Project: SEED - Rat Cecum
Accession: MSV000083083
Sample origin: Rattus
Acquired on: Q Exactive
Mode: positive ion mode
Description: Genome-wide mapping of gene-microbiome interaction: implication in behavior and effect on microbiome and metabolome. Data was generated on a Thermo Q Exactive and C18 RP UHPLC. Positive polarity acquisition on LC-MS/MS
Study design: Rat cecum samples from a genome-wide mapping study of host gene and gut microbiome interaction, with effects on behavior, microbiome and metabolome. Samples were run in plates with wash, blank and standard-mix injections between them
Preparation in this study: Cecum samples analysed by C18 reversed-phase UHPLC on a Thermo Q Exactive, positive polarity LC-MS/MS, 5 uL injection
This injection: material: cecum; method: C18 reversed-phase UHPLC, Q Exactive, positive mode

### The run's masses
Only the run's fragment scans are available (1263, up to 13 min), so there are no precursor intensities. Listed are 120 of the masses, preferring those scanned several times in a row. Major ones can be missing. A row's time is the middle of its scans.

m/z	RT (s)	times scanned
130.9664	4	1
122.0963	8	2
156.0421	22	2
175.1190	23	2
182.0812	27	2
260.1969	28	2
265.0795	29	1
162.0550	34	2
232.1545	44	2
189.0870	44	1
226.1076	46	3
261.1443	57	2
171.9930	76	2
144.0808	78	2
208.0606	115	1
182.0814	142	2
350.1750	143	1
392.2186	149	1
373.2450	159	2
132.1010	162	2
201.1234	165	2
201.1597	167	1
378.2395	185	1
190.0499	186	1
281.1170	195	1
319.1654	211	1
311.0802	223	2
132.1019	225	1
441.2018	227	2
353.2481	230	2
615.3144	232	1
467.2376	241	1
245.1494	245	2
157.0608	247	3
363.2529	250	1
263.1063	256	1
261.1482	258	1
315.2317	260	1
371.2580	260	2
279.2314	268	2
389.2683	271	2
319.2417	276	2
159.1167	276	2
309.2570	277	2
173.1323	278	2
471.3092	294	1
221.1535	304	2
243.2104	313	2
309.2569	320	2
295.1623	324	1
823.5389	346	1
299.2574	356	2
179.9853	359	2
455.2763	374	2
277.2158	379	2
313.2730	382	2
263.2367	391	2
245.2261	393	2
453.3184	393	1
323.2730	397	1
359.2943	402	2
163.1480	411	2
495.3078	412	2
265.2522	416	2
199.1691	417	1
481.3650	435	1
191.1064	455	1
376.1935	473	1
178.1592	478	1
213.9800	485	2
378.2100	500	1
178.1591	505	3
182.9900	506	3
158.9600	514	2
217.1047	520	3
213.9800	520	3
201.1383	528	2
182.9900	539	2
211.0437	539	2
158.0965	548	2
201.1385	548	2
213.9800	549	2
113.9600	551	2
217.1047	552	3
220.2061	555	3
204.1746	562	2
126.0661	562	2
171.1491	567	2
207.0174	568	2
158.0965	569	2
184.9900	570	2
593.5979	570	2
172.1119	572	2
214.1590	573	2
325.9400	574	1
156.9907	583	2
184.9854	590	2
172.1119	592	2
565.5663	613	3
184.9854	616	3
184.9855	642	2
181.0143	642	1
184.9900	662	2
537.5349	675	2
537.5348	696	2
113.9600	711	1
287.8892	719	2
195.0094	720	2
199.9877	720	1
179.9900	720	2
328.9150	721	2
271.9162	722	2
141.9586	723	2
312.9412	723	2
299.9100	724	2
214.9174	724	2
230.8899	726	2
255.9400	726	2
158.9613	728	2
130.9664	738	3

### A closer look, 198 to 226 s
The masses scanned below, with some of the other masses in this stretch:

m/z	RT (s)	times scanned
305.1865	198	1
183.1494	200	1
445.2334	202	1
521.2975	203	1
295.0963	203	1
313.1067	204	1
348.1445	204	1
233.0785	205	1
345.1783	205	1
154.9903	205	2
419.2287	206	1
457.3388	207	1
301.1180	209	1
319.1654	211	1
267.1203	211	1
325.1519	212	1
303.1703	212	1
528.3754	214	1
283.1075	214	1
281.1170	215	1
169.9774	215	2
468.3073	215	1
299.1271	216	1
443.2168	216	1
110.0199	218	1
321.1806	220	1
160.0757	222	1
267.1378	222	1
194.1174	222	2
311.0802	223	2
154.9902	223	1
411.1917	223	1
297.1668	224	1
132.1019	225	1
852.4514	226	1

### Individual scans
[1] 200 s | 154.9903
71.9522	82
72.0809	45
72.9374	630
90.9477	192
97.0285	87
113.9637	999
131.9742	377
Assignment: Reads as inorganic or metal-containing ion.

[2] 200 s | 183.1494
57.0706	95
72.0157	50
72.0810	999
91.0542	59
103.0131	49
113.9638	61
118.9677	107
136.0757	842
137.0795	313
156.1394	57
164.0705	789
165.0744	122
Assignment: Ion formula C10H19N2O+; adduct and structure open. Much of the strong signal is not assigned to this ion.

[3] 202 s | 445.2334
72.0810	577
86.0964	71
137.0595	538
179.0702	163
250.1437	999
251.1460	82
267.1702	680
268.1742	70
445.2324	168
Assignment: [M+H]+ of C24H32N2O6; best candidate, uncertain: JBIR-94, COc1cc(CCC(=O)NCCCCNC(=O)CCc2ccc(O)c(OC)c2)ccc1O. Class: Phenols.
Assigned peaks:
- 445.2324 = C24H33N2O6+ (precursor)
- 267.1702 = C14H23N2O3+
- 250.1437 = C14H20NO3+
- 179.0702 = C10H11O3+
- 137.0595 = C8H9O2+
- 86.0964 = C5H12N+
- 72.0810 = C4H10N+
Ranked candidates for C24H32N2O6 [M+H]+:
- JBIR-94, COc1cc(CCC(=O)NCCCCNC(=O)CCc2ccc(O)c(OC)c2)ccc1O 0.70
- none of these 0.30

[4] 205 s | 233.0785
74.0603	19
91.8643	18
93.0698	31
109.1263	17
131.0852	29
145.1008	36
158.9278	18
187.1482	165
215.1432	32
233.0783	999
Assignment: Ion formula probably C11H14NaO4+. This spectrum alone may not be enough to confirm it.

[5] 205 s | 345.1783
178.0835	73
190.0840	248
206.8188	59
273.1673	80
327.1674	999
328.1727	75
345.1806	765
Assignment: Mass differences fit H2O to 327.1674. Ranked ion formulas (unconfirmed): C17H26N2NaO4+, score 0.28. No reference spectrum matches.

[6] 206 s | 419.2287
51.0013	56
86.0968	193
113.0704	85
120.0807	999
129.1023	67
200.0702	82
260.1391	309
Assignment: Ion C21H31N4O5+, likely [M+H]+ of C21H30N4O5; structure open. Another ion of the same compound would help confirm this.
Assigned peaks:
- 260.1391 = C14H18N3O2+
- 200.0702 = C12H10NO2+
- 129.1023 = C6H13N2O+
- 120.0807 = C8H10N+
- 113.0704 = C5H9N2O+
- 86.0968 = C5H12N+

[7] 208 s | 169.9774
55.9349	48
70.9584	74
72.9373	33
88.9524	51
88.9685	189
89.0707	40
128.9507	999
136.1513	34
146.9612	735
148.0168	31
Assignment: Reads as inorganic or metal-containing ion.

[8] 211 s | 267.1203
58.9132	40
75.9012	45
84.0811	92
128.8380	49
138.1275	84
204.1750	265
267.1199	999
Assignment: Fragments with one fitting formula: 84.0811 C5H10N+. Possible markers: 84.0811 (lysine or pipecolate immonium). No confident formula. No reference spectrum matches.

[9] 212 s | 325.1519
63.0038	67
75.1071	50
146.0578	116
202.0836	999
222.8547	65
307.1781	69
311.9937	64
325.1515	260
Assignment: Ion C17H22N2NaO3+, likely [M+Na]+ of C17H22N2O3; structure open.
Assigned peaks:
- 325.1515 = C17H22N2NaO3+ (precursor)
- 202.0836 = C10H13NNaO2+
- 146.0578 = C7H9NNaO+
Ranked candidates for C17H22N2O3 [M+Na]+:
- trichostatin A, CC(C=CC(=O)NO)=CC(C)C(=O)c1ccc(N(C)C)cc1 0.10
- none of these 0.90

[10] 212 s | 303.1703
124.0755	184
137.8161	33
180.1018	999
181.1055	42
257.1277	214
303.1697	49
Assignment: Elutes with scan 9, and together they fit one molecule, C17H22N2O3, as [M+Na]+ there and [M+H]+ here. So this ion is probably C17H23N2O3+.
Assigned peaks:
- 303.1697 = C17H23N2O3+ (precursor)
- 257.1277 = C15H17N2O2+ loss of C2H6O
- 180.1018 = C10H14NO2+
- 124.0755 = C7H10NO+

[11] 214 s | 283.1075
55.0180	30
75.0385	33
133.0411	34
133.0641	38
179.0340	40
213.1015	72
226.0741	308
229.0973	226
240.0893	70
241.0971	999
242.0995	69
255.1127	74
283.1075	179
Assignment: Ion formula probably C16H15N2O3+. Another ion of the same compound would help confirm this.
Assigned peaks:
- 283.1075 = C16H15N2O3+ (precursor)
- 255.1127 = C15H15N2O2+ loss of CO
- 241.0971 = C14H13N2O2+ loss of C2H2O
- 229.0973 = C13H13N2O2+ loss of C3H2O
- 226.0741 = C13H10N2O2+•
- 213.1015 = C13H13N2O+ loss of C3H2O2

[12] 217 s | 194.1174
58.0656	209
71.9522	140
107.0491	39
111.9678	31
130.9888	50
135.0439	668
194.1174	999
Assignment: Ion C11H16NO2+, likely [M]+ of C11H16NO2; structure open.
Assigned peaks:
- 194.1174 = C11H16NO2+ (precursor)
- 135.0439 = C8H7O2+ loss of C3H9N
- 107.0491 = C7H7O+ loss of C4H9NO
- 58.0656 = C3H8N+
Ranked candidates for C11H16NO2 [M]+:
- (4-carboxyphenyl)methyl-trimethylazanium, C[N+](C)(C)Cc1ccc(C(=O)O)cc1 0.48
- (3-carboxyphenyl)methyl-trimethylazanium, C[N+](C)(C)Cc1cccc(C(=O)O)c1 0.03
- none of these 0.49

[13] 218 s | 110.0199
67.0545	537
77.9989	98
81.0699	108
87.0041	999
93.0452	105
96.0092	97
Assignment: Reads as inorganic or metal-containing ion. This scan alone may not settle the call.

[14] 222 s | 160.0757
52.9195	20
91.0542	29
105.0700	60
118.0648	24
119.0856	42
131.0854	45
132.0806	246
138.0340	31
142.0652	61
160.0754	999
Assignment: Ion C10H10NO+, likely [M+H]+ of C10H9NO; structure open.
Assigned peaks:
- 160.0754 = C10H10NO+ (precursor)
- 142.0652 = C10H8N+ loss of H2O
- 132.0806 = C9H10N+ loss of CO
- 118.0648 = C8H8N+ loss of C2H2O
- 105.0700 = C8H9+ loss of C2HNO
- 91.0542 = C7H7+ loss of C3H3NO
Ranked candidates for C10H9NO [M+H]+:
- 8-Hydroxyquinaldine, Cc1ccc2cccc(O)c2n1 0.28
- Hydroxymethylquinoline, Cc1cc(O)c2ccccc2n1 0.04
- none of these 0.68

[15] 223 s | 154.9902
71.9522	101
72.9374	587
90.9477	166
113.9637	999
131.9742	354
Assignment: Reads as inorganic or metal-containing ion.

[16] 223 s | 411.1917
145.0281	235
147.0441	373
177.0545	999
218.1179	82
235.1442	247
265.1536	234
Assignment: [M+H]+ of C23H26N2O5, probably COc1cc(C=CC(=O)NCCCCNC(=O)C=Cc2ccc(O)cc2)ccc1O. Class: Cinnamic acids and derivatives.
Assigned peaks:
- 235.1442 = C13H19N2O2+ (piece *NCCCCNC(=O)C=Cc1ccc(O)cc1)
- 218.1179 = C13H16NO2+ (piece *CCCCNC(=O)C=Cc1ccc(O)cc1)
- 177.0545 = C10H9O3+ feruloyl acylium
- 147.0441 = C9H7O2+ coumaroyl acylium
- 145.0281 = C9H5O2+
Ranked candidates for C23H26N2O5 [M+H]+:
- COc1cc(C=CC(=O)NCCCCNC(=O)C=Cc2ccc(O)cc2)ccc1O 0.72
- Coumaroyl feruloylputrescine, COc1cc(C=CC(=O)N(CCCCN)C(=O)C=Cc2ccc(O)cc2)ccc1O 0.04
- none of these 0.24

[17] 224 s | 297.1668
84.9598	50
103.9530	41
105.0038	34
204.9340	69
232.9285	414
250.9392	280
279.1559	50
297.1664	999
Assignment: Reads as inorganic or metal-containing ion.

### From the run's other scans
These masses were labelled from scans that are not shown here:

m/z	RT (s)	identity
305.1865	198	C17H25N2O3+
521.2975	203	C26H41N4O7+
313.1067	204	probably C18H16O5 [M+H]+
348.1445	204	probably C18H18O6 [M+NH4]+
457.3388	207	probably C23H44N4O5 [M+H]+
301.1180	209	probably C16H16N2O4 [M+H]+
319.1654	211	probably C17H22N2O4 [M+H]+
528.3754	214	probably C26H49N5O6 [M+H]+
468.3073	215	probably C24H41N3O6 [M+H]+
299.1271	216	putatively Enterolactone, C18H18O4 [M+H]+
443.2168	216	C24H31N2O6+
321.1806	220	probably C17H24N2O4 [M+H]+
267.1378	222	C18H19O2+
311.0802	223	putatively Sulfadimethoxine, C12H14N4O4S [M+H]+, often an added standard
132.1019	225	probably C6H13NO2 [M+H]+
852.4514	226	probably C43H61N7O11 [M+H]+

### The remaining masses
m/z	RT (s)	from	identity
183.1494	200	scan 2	probably C10H19N2O+ (the spectrum may be mixed)
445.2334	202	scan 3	tentatively JBIR-94, C24H32N2O6 [M+H]+
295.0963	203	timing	probably [M+H-H2O]+ of the molecule that gives 313.1067 (C18H16O5)
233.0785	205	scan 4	tentatively C11H14NaO4+
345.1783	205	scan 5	unlabelled
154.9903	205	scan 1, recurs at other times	probably an inorganic or metal-containing ion (perhaps background, or a peak's tail)
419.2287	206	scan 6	probably C21H30N4O5 [M+H]+
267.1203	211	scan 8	unlabelled
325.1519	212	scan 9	probably C17H22N2O3 [M+Na]+
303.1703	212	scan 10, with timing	probably [M+H]+ of the molecule that gives 325.1519 (C17H22N2O3)
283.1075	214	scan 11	tentatively C16H15N2O3+
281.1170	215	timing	probably [M+H-H2O]+ of the molecule that gives 299.1271 (putatively Enterolactone)
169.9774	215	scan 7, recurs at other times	probably an inorganic or metal-containing ion (perhaps background, or a peak's tail)
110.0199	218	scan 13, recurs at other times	probably an inorganic or metal-containing ion (perhaps background, or a peak's tail)
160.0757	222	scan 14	probably C10H9NO [M+H]+
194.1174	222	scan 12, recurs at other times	probably C11H16NO2 [M]+ (perhaps background, or a peak's tail)
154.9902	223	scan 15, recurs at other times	probably an inorganic or metal-containing ion (perhaps background, or a peak's tail)
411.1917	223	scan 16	likely COc1cc(C=CC(=O)NCCCCNC(=O)C=Cc2ccc(O)cc2)ccc1O, C23H26N2O5 [M+H]+
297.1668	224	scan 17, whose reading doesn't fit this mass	unlabelled

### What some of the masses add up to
- At 204 s, 2 masses probably come from one molecule, C18H16O5: 313.1067 [M+H]+ and 295.0963 [M+H-H2O]+.
- At 212 s, 2 masses probably come from one molecule, C17H22N2O3: 325.1519 [M+Na]+ and 303.1703 [M+H]+.
- At 216 s, 2 masses probably come from one molecule, putatively Enterolactone (C18H18O4): 299.1271 [M+H]+ and 281.1170 [M+H-H2O]+.